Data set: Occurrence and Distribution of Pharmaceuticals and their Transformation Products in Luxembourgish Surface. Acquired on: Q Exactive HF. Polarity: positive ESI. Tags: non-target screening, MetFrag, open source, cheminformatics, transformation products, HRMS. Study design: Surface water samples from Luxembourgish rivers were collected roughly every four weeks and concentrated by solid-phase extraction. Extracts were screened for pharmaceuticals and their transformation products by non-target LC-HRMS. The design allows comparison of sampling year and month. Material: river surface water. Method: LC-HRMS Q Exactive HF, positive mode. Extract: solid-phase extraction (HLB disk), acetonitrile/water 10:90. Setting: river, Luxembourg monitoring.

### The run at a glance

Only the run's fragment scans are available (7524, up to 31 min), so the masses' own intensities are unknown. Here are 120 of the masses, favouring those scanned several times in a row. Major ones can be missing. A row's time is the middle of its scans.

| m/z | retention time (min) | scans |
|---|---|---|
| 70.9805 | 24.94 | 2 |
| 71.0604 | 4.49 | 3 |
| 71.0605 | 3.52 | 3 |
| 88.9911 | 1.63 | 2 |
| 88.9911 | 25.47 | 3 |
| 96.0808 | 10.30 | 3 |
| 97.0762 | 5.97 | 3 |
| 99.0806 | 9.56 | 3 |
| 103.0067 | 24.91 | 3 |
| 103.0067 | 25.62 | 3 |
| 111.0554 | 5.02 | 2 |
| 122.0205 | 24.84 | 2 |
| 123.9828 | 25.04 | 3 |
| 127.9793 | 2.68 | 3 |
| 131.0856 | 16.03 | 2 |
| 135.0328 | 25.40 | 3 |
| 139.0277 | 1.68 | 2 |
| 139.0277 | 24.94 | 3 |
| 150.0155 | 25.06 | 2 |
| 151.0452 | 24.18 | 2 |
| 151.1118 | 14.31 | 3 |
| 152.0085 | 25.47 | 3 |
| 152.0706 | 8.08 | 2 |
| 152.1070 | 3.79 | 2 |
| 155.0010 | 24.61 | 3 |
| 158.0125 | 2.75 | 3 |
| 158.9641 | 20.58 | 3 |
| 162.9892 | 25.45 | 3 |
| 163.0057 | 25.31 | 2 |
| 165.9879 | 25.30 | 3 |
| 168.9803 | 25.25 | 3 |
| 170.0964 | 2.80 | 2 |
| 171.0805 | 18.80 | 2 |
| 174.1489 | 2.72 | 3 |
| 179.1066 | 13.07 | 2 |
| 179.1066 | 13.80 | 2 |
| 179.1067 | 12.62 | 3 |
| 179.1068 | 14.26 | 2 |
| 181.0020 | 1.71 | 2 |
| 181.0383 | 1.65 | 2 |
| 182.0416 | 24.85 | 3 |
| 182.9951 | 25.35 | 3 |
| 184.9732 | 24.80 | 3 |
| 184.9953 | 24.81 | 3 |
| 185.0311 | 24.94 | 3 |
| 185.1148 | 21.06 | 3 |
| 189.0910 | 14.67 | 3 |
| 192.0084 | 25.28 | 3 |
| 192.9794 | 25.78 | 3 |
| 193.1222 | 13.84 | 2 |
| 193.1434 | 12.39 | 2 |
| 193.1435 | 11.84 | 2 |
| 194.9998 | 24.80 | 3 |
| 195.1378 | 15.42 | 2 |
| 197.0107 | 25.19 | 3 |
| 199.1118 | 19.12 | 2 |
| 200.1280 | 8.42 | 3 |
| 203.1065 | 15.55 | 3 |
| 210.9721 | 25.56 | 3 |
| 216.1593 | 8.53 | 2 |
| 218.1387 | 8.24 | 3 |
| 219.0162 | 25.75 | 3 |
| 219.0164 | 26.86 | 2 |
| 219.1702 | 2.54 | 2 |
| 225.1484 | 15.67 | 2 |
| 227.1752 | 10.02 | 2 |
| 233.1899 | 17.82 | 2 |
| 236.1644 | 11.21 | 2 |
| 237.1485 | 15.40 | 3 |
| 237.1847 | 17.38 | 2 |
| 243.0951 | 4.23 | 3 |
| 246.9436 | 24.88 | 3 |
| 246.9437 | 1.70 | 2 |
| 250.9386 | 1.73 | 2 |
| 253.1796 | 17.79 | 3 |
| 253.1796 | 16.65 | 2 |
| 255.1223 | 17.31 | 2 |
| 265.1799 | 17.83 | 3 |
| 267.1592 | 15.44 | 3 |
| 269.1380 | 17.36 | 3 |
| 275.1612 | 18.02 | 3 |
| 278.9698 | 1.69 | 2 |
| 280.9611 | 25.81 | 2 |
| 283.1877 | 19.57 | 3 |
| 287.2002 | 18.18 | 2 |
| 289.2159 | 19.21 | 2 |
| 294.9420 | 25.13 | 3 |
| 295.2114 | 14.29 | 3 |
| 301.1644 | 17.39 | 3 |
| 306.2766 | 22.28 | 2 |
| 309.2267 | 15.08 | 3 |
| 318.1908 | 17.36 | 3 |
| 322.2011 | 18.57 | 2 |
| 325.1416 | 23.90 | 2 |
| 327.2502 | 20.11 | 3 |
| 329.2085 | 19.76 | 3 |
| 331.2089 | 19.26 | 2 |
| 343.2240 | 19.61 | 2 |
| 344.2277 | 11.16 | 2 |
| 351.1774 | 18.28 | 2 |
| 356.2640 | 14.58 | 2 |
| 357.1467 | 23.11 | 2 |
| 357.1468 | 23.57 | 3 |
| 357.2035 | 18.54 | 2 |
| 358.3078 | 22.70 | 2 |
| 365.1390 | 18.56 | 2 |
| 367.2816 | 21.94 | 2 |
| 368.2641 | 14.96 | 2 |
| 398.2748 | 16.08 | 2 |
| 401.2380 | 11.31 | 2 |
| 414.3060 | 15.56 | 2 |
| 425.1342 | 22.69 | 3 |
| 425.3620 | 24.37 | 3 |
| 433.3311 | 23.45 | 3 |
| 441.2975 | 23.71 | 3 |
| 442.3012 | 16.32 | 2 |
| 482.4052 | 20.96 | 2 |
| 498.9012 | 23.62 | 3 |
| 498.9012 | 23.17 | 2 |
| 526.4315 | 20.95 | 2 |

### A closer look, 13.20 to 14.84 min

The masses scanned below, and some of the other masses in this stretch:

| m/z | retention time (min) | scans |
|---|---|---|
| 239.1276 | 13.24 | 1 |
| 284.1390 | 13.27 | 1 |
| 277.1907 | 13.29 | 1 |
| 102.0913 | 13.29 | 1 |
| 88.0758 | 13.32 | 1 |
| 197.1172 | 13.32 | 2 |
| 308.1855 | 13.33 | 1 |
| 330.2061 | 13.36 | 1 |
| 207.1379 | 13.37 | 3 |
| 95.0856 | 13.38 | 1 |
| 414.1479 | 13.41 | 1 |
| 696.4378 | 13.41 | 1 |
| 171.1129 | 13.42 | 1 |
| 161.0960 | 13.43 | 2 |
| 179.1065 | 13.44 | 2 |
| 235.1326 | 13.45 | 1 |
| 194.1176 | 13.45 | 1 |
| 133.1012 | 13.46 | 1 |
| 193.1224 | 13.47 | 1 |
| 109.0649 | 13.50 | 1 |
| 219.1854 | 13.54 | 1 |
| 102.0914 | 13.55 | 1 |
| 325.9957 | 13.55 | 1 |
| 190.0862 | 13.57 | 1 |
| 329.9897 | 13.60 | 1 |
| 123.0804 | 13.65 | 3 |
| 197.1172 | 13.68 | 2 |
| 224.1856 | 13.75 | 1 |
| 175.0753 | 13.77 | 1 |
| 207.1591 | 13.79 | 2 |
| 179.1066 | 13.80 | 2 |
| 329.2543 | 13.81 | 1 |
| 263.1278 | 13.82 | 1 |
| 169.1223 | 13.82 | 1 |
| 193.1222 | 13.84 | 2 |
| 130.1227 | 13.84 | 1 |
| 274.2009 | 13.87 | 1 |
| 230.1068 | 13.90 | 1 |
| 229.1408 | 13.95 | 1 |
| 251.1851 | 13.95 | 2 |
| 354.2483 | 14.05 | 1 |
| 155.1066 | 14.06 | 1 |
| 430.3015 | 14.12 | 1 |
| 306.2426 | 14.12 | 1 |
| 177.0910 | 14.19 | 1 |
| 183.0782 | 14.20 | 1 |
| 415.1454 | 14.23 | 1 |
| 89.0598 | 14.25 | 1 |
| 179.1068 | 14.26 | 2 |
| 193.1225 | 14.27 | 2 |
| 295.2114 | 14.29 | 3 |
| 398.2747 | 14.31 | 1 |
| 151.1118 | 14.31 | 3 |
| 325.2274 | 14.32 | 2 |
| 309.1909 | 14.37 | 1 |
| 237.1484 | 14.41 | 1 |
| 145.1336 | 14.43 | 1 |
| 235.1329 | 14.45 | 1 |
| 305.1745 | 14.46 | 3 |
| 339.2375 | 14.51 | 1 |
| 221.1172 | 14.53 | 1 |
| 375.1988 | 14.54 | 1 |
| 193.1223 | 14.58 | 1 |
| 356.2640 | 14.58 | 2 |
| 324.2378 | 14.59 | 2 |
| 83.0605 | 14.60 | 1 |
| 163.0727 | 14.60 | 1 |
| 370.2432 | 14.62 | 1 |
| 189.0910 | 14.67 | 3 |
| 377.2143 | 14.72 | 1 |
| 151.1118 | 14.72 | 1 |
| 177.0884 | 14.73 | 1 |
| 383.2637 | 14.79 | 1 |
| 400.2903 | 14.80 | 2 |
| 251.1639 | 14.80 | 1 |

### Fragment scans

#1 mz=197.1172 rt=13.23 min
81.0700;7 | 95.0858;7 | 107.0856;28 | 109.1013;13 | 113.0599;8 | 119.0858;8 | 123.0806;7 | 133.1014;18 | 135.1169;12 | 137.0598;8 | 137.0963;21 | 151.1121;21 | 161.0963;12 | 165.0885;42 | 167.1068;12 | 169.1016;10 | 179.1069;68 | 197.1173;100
The ion is C11H17O3+.
Annotated peaks:
- 81.0700 = C6H9+
- 95.0858 = C7H11+
- 107.0856 = C8H11+
- 109.1013 = C8H13+
- 113.0599 = C6H9O2+
- 119.0858 = C9H11+
- 123.0806 = C8H11O+
- 133.1014 = C10H13+
- 135.1169 = C10H15+
- 137.0598 = C8H9O2+
- 137.0963 = C9H13O+
- 151.1121 = C10H15O+
- 161.0963 = C11H13O+
- 167.1068 = C10H15O2+
- 179.1069 = C11H15O2+
- 197.1173 = precursor

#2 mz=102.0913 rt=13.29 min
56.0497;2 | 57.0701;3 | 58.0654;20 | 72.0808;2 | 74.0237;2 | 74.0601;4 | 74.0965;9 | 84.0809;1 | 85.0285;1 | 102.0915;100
The ion is C5H12NO+.
Annotated peaks:
- 56.0497 = C3H6N+
- 57.0701 = C4H9+
- 58.0654 = C3H8N+
- 72.0808 = C4H10N+
- 74.0601 = C3H8NO+
- 74.0965 = C4H12N+
- 84.0809 = C5H10N+
- 102.0915 = precursor

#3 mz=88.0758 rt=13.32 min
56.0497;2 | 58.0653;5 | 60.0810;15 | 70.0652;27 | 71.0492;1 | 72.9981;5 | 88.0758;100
Likely formula C4H9NO ([M+H]+, ion C4H10NO+).
Annotated peaks:
- 56.0497 = C3H6N+
- 58.0653 = C3H8N+
- 60.0810 = C3H10N+
- 70.0652 = C4H8N+
- 71.0492 = C4H7O+
- 88.0758 = precursor
Candidates for C4H9NO [M+H]+, with the chance of each:
- 2-methylazetidin-2-ol, CC1(O)CCN1 (0.04)
- 3-aminobut-3-en-2-ol, C=C(N)C(C)O (0.04)
- 1-imino-2-methylpropan-2-ol, CC(C)(O)C=N (0.03)
- not listed (0.89)

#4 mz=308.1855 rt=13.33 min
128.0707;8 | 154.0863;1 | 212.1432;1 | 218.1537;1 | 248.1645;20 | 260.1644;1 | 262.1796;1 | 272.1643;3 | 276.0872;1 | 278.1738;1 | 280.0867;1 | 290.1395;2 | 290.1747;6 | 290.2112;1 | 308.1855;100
Likely formula C17H25NO4 ([M+H]+, ion C17H26NO4+).
Annotated peaks:
- 128.0707 = C6H10NO2+
- 154.0863 = C8H12NO2+
- 212.1432 = C15H18N+
- 218.1537 = C14H20NO+
- 248.1645 = C15H22NO2+
- 260.1644 = C16H22NO2+
- 262.1796 = C16H24NO2+
- 272.1643 = C17H22NO2+
- 290.1747 = C17H24NO3+
- 308.1855 = precursor

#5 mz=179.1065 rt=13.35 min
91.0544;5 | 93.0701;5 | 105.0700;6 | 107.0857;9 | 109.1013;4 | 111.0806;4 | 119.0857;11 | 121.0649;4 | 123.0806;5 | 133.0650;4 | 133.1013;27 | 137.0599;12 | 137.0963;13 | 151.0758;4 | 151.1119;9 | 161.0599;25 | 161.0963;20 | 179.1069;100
The ion is C11H15O2+.
Annotated peaks:
- 91.0544 = C7H7+
- 93.0701 = C7H9+
- 105.0700 = C8H9+
- 107.0857 = C8H11+
- 109.1013 = C8H13+
- 111.0806 = C7H11O+
- 119.0857 = C9H11+
- 121.0649 = C8H9O+
- 123.0806 = C8H11O+
- 133.0650 = C9H9O+
- 133.1013 = C10H13+
- 137.0599 = C8H9O2+
- 137.0963 = C9H13O+
- 151.0758 = C9H11O2+
- 151.1119 = C10H15O+
- 161.0963 = C11H13O+
- 179.1069 = precursor
Candidates for C11H16O3 [M+H-H2O]+, with the chance of each:
- Loliolide, CC1(C)CC(O)CC2(C)OC(=O)C=C12 (0.12)
- not listed (0.88)

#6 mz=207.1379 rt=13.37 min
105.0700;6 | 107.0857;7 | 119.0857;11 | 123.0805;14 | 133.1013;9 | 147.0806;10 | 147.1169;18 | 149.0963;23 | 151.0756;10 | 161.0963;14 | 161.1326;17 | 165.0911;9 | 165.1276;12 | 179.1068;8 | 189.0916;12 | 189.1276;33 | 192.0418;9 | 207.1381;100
The ion is C13H19O2+.
Annotated peaks:
- 105.0700 = C8H9+
- 107.0857 = C8H11+
- 119.0857 = C9H11+
- 123.0805 = C8H11O+
- 133.1013 = C10H13+
- 147.0806 = C10H11O+
- 147.1169 = C11H15+
- 149.0963 = C10H13O+
- 151.0756 = C9H11O2+
- 161.0963 = C11H13O+
- 161.1326 = C12H17+
- 165.0911 = C10H13O2+
- 165.1276 = C11H17O+
- 179.1068 = C11H15O2+
- 189.1276 = C13H17O+
- 207.1381 = precursor

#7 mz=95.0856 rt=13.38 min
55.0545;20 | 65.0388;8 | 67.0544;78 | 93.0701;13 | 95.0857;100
The ion is C7H11+.
Annotated peaks:
- 55.0545 = C4H7+
- 65.0388 = C5H5+
- 67.0544 = C5H7+
- 95.0857 = precursor

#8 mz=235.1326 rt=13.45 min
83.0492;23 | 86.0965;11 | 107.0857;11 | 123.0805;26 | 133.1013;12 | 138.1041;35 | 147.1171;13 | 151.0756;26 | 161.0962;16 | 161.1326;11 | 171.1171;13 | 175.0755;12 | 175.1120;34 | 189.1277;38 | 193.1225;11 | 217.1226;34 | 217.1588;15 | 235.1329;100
Losses from the precursor: H2O to 217.1226, CH2O2 to 189.1277, C2H4O2 to 175.1120, CH2O2 + H2O to 171.1171. By mass alone: 171.1171 C13H15+, 161.1326 C12H17+, 147.1171 C11H15+, 133.1013 C10H13+, 107.0857 C8H11+, 86.0965 C5H12N+, 83.0492 C5H7O+. Possible markers: 86.0965 (leucine or isoleucine immonium).

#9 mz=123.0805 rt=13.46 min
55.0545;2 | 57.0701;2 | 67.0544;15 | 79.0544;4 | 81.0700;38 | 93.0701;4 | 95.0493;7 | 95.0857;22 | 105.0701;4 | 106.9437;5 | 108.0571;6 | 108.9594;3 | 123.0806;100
Likely formula C8H10O ([M+H]+, ion C8H11O+). Class: Phenols.
Annotated peaks:
- 55.0545 = C4H7+
- 57.0701 = C4H9+
- 67.0544 = C5H7+
- 79.0544 = C6H7+
- 81.0700 = C6H9+
- 93.0701 = C7H9+
- 95.0493 = C6H7O+
- 95.0857 = C7H11+
- 105.0701 = C8H9+
- 108.0571 = C7H8O+•
- 123.0806 = precursor
Candidates for C8H10O [M+H]+, with the chance of each:
- 3,4-Xylenol, Cc1ccc(O)cc1C (0.06)
- 2-Methylbenzyl alcohol, Cc1ccccc1CO (0.04)
- 2,4-dimethylphenol, Cc1ccc(O)c(C)c1 (0.04)
- 4-Ethylphenol, CCc1ccc(O)cc1 (0.04)
- 2,6-Xylenol, Cc1cccc(C)c1O (0.04)
- not listed (0.78)

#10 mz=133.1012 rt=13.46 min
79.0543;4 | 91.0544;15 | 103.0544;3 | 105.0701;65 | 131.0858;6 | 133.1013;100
The ion is C10H13+.
Annotated peaks:
- 79.0543 = C6H7+
- 91.0544 = C7H7+
- 103.0544 = C8H7+
- 105.0701 = C8H9+
- 133.1013 = precursor

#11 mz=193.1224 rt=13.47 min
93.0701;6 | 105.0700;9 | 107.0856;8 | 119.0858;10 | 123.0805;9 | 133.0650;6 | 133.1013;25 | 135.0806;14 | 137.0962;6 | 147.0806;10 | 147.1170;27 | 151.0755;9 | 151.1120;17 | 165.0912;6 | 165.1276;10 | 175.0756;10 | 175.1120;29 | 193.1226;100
The ion is C12H17O2+.
Annotated peaks:
- 93.0701 = C7H9+
- 105.0700 = C8H9+
- 107.0856 = C8H11+
- 119.0858 = C9H11+
- 123.0805 = C8H11O+
- 133.0650 = C9H9O+
- 133.1013 = C10H13+
- 135.0806 = C9H11O+
- 137.0962 = C9H13O+
- 147.0806 = C10H11O+
- 147.1170 = C11H15+
- 151.0755 = C9H11O2+
- 151.1120 = C10H15O+
- 165.0912 = C10H13O2+
- 165.1276 = C11H17O+
- 175.1120 = C12H15O+
- 193.1226 = precursor

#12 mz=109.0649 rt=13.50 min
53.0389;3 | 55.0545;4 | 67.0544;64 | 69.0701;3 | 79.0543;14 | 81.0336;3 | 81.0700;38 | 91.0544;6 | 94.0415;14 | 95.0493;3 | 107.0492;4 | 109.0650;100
The ion is C7H9O+.
Annotated peaks:
- 53.0389 = C4H5+
- 55.0545 = C4H7+
- 67.0544 = C5H7+
- 79.0543 = C6H7+
- 81.0336 = C5H5O+
- 81.0700 = C6H9+
- 91.0544 = C7H7+
- 94.0415 = C6H6O+•
- 95.0493 = C6H7O+
- 109.0650 = precursor

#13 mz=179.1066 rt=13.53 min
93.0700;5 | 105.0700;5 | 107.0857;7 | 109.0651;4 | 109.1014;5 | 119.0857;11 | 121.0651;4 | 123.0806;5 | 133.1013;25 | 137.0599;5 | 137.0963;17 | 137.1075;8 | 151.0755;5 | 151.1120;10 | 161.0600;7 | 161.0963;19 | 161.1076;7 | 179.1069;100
The ion is C11H15O2+.
Annotated peaks:
- 93.0700 = C7H9+
- 105.0700 = C8H9+
- 107.0857 = C8H11+
- 109.0651 = C7H9O+
- 109.1014 = C8H13+
- 119.0857 = C9H11+
- 121.0651 = C8H9O+
- 123.0806 = C8H11O+
- 133.1013 = C10H13+
- 137.0599 = C8H9O2+
- 137.0963 = C9H13O+
- 151.0755 = C9H11O2+
- 151.1120 = C10H15O+
- 161.0963 = C11H13O+
- 179.1069 = precursor

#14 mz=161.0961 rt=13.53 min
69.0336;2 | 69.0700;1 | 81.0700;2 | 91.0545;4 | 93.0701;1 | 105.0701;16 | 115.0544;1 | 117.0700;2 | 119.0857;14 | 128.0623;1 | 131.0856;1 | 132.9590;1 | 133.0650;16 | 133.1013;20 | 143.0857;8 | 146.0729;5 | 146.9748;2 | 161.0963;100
The ion is C11H13O+.
Annotated peaks:
- 69.0336 = C4H5O+
- 69.0700 = C5H9+
- 81.0700 = C6H9+
- 91.0545 = C7H7+
- 93.0701 = C7H9+
- 105.0701 = C8H9+
- 115.0544 = C9H7+
- 117.0700 = C9H9+
- 119.0857 = C9H11+
- 131.0856 = C10H11+
- 133.0650 = C9H9O+
- 133.1013 = C10H13+
- 143.0857 = C11H11+
- 146.0729 = C10H10O+•
- 161.0963 = precursor

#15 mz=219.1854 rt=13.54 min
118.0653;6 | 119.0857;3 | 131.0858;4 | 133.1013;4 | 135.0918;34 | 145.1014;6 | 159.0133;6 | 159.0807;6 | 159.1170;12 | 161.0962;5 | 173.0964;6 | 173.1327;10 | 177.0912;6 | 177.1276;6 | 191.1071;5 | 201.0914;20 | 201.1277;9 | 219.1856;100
Likely formula C14H22N2 ([M+H]+, ion C14H23N2+).
Annotated peaks:
- 118.0653 = C8H8N+
- 119.0857 = C9H11+
- 131.0858 = C10H11+
- 133.1013 = C10H13+
- 135.0918 = C8H11N2+
- 145.1014 = C11H13+
- 159.1170 = C12H15+
- 173.1327 = C13H17+
- 219.1856 = precursor

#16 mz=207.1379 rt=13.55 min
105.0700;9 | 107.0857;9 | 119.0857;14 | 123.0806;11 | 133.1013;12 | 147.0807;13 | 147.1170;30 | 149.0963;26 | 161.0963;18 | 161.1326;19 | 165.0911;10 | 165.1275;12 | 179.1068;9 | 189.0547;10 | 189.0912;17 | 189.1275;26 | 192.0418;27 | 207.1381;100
The ion is C13H19O2+.
Annotated peaks:
- 105.0700 = C8H9+
- 107.0857 = C8H11+
- 119.0857 = C9H11+
- 123.0806 = C8H11O+
- 133.1013 = C10H13+
- 147.0807 = C10H11O+
- 147.1170 = C11H15+
- 149.0963 = C10H13O+
- 161.0963 = C11H13O+
- 161.1326 = C12H17+
- 165.0911 = C10H13O2+
- 165.1275 = C11H17O+
- 179.1068 = C11H15O2+
- 189.1275 = C13H17O+
- 207.1381 = precursor

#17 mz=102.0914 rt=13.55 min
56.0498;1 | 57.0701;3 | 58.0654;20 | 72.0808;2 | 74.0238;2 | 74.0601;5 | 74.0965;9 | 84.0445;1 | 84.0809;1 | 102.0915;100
The ion is C5H12NO+.
Annotated peaks:
- 56.0498 = C3H6N+
- 57.0701 = C4H9+
- 58.0654 = C3H8N+
- 72.0808 = C4H10N+
- 74.0601 = C3H8NO+
- 74.0965 = C4H12N+
- 84.0809 = C5H10N+
- 102.0915 = precursor

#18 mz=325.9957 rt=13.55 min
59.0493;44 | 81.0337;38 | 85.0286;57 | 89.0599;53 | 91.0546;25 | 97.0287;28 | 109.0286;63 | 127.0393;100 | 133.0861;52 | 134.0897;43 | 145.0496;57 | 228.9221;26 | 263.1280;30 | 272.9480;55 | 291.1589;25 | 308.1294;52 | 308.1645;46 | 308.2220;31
Chloralose, OCC(O)C1OC2OC(C(Cl)(Cl)Cl)OC2C1O or a close isomer (C8H11Cl3O6, [M+NH4]+).
Annotated peaks:
- 59.0493 = C3H7O+
- 81.0337 = C5H5O+
- 85.0286 = C4H5O2+
- 89.0599 = C4H9O2+
- 91.0546 = C7H7+
- 97.0287 = C5H5O2+
- 109.0286 = C6H5O2+
- 127.0393 = C6H7O3+
- 133.0861 = C6H13O3+
- 145.0496 = C6H9O4+
- 228.9221 = C6H4Cl3O3+
- 272.9480 = C8H8Cl3O4+

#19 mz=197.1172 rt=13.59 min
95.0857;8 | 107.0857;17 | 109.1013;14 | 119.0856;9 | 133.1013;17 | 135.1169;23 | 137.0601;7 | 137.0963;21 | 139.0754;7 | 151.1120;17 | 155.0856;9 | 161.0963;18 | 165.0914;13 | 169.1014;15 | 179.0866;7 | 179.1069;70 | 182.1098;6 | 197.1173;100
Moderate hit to Loliolide, C1(O)CC(C)(C)C2=CC(=O)OC2(C)C1; C11H16O3 as [M+H]+. The formula is firmer than the structure.
Annotated peaks:
- 95.0857 = C7H11+
- 107.0857 = C8H11+
- 109.1013 = C8H13+
- 119.0856 = C9H11+
- 133.1013 = C10H13+
- 135.1169 = C10H15+
- 137.0601 = C8H9O2+
- 137.0963 = C9H13O+
- 151.1120 = C10H15O+
- 161.0963 = C11H13O+
- 179.1069 = C11H15O2+
- 197.1173 = precursor

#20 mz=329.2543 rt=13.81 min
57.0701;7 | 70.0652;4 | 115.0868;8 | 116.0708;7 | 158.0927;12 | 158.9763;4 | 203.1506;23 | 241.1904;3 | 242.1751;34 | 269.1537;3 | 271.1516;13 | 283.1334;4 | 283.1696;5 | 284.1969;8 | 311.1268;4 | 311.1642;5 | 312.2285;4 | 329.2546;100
Likely formula C16H32N4O3 ([M+H]+, ion C16H33N4O3+). Class: Carboxylic acids and derivatives.
Annotated peaks:
- 57.0701 = C4H9+
- 70.0652 = C4H8N+
- 115.0868 = C5H11N2O+
- 116.0708 = C5H10NO2+
- 158.0927 = C6H12N3O2+
- 203.1506 = C8H19N4O2+
- 241.1904 = C13H25N2O2+
- 242.1751 = C13H24NO3+
- 284.1969 = C14H26N3O3+
- 312.2285 = C16H30N3O3+
- 329.2546 = precursor

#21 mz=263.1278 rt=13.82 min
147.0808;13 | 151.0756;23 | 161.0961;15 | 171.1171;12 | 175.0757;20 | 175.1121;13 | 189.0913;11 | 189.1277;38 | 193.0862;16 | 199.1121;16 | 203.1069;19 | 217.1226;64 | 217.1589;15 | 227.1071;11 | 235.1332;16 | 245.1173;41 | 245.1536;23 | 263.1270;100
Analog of Terrecyclic Acid (C=C1C(=O)CC2C3CCC(C(=O)O)C12CC3(C)C); mass difference +13.9793, +O -H2. (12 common, 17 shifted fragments) That gives C15H18O4 ([M+H]+). Likely change: CH2 oxidized to a carbonyl. Treat the relationship as a lead only.
Annotated peaks:
- 147.0808 = C10H11O+
- 151.0756 = C9H11O2+
- 161.0961 = C11H13O+
- 171.1171 = C13H15+
- 175.0757 = C11H11O2+
- 175.1121 = C12H15O+
- 189.0913 = C12H13O2+
- 189.1277 = C13H17O+
- 193.0862 = C11H13O3+
- 199.1121 = C14H15O+
- 203.1069 = C13H15O2+
- 217.1226 = C14H17O2+
- 227.1071 = C15H15O2+
- 235.1332 = C14H19O3+
- 245.1173 = C15H17O3+
- 263.1270 = precursor

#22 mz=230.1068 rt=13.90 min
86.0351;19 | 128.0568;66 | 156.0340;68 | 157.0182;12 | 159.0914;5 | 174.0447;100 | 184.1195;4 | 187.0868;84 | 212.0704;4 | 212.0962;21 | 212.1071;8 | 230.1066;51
Likely formula C8H15N5OS ([M+H]+, ion C8H16N5OS+). Class: Triazines.
Annotated peaks:
- 157.0182 = C4H5N4OS+
- 184.1195 = C7H14N5O+
- 212.0962 = C8H14N5S+
- 230.1066 = precursor
Candidates for C8H15N5OS [M+H]+, with the chance of each:
- CS(=O)c1nc(N)nc(NC(C)(C)C)n1 (in silico) (0.20)
- not listed (0.80)

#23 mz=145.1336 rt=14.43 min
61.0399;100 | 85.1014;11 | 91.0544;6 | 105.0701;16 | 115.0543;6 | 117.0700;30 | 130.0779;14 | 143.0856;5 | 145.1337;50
Likely formula C7H16N2O ([M+H]+, ion C7H17N2O+).
Annotated peaks:
- 85.1014 = C6H13+
- 145.1337 = precursor
Candidates for C7H16N2O [M+H]+, with the chance of each:
- N-hexyl-N-methylnitrous amide, CCCCCCN(C)N=O (0.10)
- not listed (0.90)

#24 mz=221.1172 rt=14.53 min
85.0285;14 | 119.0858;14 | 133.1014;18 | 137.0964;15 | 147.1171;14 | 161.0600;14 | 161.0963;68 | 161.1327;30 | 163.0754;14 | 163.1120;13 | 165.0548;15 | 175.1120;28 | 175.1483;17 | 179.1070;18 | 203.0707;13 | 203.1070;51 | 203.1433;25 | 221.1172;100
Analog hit: Eremofortin B | CC(C)=C1CC2(C)C(=CC1=O)C1OC1C(O)C2C | [M+H]+ | delta -28.0313 | -C2H4. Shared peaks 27, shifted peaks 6. So [M+H]+ of C13H16O3. The link is tentative.
Annotated peaks:
- 119.0858 = C9H11+
- 133.1014 = C10H13+
- 137.0964 = C9H13O+
- 147.1171 = C11H15+
- 161.0600 = C10H9O2+
- 161.0963 = C11H13O+
- 163.0754 = C10H11O2+
- 163.1120 = C11H15O+
- 165.0548 = C9H9O3+
- 175.1120 = C12H15O+
- 179.1070 = C11H15O2+
- 203.1070 = C13H15O2+
- 221.1172 = precursor

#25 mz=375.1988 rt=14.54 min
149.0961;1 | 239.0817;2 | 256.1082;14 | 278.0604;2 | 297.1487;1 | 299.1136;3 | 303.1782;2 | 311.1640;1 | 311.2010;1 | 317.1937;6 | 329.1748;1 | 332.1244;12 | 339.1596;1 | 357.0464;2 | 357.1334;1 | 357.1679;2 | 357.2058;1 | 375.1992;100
No annotation.

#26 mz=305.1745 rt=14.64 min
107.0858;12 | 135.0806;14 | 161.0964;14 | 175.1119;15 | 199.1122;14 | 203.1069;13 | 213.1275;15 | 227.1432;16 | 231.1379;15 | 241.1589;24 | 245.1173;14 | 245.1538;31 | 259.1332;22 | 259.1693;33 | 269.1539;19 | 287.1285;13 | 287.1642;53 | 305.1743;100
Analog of parthenolide (C=C1C(=O)OC2C1CCC(C)=CCCC1(C)OC21); mass difference +56.0262, +C3H4O. 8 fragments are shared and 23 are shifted. Formula C18H24O4, [M+H]+. The link is tentative.
Annotated peaks:
- 107.0858 = C8H11+
- 135.0806 = C9H11O+
- 161.0964 = C11H13O+
- 175.1119 = C12H15O+
- 199.1122 = C14H15O+
- 203.1069 = C13H15O2+
- 213.1275 = C15H17O+
- 227.1432 = C16H19O+
- 231.1379 = C15H19O2+
- 241.1589 = C17H21O+
- 245.1173 = C15H17O3+
- 245.1538 = C16H21O2+
- 259.1332 = C16H19O3+
- 259.1693 = C17H23O2+
- 269.1539 = C18H21O2+
- 287.1642 = C18H23O3+
- 305.1743 = precursor

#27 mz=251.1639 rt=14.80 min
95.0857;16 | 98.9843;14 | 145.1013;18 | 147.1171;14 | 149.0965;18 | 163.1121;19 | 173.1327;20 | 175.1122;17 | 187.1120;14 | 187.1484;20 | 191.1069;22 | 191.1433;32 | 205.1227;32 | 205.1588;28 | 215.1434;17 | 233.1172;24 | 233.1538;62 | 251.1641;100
Level 3: related to the [M+H-H2O]+ ion of artemisinin, CC1CCC2C(C)C(=O)OC3OC4(C)CCC1C32OO4, with +H2 -O (-13.9793 Da). 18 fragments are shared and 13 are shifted. That gives C15H23O3+. Most simply a carbonyl reduced to CH2, position undetermined. The formula is firmer than the structure.
Annotated peaks:
- 95.0857 = C7H11+
- 145.1013 = C11H13+
- 147.1171 = C11H15+
- 149.0965 = C10H13O+
- 163.1121 = C11H15O+
- 173.1327 = C13H17+
- 175.1122 = C12H15O+
- 187.1120 = C13H15O+
- 187.1484 = C14H19+
- 191.1069 = C12H15O2+
- 191.1433 = C13H19O+
- 205.1227 = C13H17O2+
- 205.1588 = C14H21O+
- 215.1434 = C15H19O+
- 233.1538 = C15H21O2+
- 251.1641 = precursor

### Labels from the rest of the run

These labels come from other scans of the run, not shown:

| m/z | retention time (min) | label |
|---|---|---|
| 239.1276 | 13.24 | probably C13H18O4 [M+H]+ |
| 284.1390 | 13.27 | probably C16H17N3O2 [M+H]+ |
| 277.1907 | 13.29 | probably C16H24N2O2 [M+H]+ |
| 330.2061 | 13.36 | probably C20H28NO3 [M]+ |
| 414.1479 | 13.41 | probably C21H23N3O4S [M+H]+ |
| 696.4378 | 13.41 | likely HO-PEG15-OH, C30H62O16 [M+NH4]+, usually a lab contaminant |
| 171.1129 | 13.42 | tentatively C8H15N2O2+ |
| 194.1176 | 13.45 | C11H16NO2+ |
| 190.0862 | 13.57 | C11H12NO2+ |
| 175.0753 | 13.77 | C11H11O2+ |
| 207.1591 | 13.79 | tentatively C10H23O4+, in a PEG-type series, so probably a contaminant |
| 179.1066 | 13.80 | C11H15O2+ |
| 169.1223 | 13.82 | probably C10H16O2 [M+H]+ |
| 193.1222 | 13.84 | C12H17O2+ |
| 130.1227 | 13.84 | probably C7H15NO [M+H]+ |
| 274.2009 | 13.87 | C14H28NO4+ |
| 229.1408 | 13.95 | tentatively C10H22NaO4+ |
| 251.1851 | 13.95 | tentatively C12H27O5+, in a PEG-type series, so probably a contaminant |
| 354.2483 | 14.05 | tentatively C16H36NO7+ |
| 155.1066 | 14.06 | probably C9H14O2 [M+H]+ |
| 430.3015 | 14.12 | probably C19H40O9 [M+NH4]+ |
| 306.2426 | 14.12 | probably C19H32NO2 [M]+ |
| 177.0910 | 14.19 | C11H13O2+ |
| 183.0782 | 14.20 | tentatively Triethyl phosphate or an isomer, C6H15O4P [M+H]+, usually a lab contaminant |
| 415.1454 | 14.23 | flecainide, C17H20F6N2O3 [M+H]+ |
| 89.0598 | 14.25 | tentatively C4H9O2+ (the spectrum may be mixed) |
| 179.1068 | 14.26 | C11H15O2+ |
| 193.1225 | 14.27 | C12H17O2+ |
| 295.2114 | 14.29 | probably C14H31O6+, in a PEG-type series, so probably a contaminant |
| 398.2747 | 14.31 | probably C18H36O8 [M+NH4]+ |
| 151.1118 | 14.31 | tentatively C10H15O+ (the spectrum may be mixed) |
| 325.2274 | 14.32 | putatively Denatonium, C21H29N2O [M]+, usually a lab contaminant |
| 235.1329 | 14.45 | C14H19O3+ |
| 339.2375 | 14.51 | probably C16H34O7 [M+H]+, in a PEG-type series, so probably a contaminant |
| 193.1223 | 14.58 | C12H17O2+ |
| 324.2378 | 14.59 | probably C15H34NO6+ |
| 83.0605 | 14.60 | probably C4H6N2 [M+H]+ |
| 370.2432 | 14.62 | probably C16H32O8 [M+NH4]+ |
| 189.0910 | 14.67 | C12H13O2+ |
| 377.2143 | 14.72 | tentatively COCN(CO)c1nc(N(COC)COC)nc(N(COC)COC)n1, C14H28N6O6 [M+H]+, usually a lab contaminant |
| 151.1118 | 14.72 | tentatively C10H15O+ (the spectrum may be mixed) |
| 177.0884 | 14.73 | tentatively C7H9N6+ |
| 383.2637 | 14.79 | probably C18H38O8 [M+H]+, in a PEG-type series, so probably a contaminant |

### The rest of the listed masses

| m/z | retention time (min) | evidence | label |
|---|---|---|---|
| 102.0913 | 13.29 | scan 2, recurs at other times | C5H12NO+ (perhaps background, or a peak's tail) |
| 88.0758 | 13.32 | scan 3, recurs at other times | probably C4H9NO [M+H]+ (perhaps background, or a peak's tail) |
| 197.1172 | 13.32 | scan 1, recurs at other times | C11H17O3+ (perhaps background, or a peak's tail) |
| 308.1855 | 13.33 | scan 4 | probably C17H25NO4 [M+H]+ |
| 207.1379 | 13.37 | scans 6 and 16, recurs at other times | C13H19O2+ (perhaps background, or a peak's tail) |
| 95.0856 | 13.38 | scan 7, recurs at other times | C7H11+ (perhaps background, or a peak's tail) |
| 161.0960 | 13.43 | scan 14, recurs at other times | C11H13O+ (perhaps background, or a peak's tail) |
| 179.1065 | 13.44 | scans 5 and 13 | C11H15O2+ |
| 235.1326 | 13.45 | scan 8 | no label |
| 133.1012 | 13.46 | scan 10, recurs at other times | C10H13+ (perhaps background, or a peak's tail) |
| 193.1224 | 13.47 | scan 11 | C12H17O2+ |
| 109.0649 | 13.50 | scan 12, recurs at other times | C7H9O+ (perhaps background, or a peak's tail) |
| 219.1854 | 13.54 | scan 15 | probably C14H22N2 [M+H]+ |
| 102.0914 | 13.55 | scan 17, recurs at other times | C5H12NO+ (perhaps background, or a peak's tail) |
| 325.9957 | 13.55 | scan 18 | Chloralose or an isomer, C8H11Cl3O6 [M+NH4]+ |
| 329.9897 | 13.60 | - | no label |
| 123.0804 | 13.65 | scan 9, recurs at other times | probably C8H10O [M+H]+ (perhaps background, or a peak's tail) |
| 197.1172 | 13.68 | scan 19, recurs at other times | tentatively Loliolide or an isomer, C11H16O3 [M+H]+ (perhaps background, or a peak's tail) |
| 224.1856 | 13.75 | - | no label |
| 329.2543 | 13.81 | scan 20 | probably C16H32N4O3 [M+H]+ |
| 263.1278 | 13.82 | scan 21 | probably C15H18O4 [M+H]+ |
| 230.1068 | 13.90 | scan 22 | probably C8H15N5OS [M+H]+ |
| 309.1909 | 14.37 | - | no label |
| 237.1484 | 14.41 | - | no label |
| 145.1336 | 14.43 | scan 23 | probably C7H16N2O [M+H]+ |
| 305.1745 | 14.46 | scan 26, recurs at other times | probably C18H24O4 [M+H]+ (perhaps background, or a peak's tail) |
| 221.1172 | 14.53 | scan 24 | probably C13H16O3 [M+H]+ |
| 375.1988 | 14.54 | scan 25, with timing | probably [M+Na]+ of the molecule that gives 370.2432 (C16H32O8) |
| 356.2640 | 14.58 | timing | probably [M+NH4]+ of the molecule that gives 339.2375 (C16H34O7), in a PEG-type series, so probably a contaminant |
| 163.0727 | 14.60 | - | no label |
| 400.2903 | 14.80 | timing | probably [M+NH4]+ of the molecule that gives 383.2637 (C18H38O8), in a PEG-type series, so probably a contaminant |
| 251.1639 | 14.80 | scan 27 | C15H23O3+ |

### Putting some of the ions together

- At 14.51 min, 2 masses probably come from one molecule, C16H34O7, in a PEG-type series, so probably a contaminant: 339.2375 [M+H]+ and 356.2640 [M+NH4]+.
- At 14.62 min, 2 masses probably come from one molecule, C16H32O8: 370.2432 [M+NH4]+ and 375.1988 [M+Na]+.
- At 14.79 min, 2 masses probably come from one molecule, C18H38O8, in a PEG-type series, so probably a contaminant: 383.2637 [M+H]+ and 400.2903 [M+NH4]+.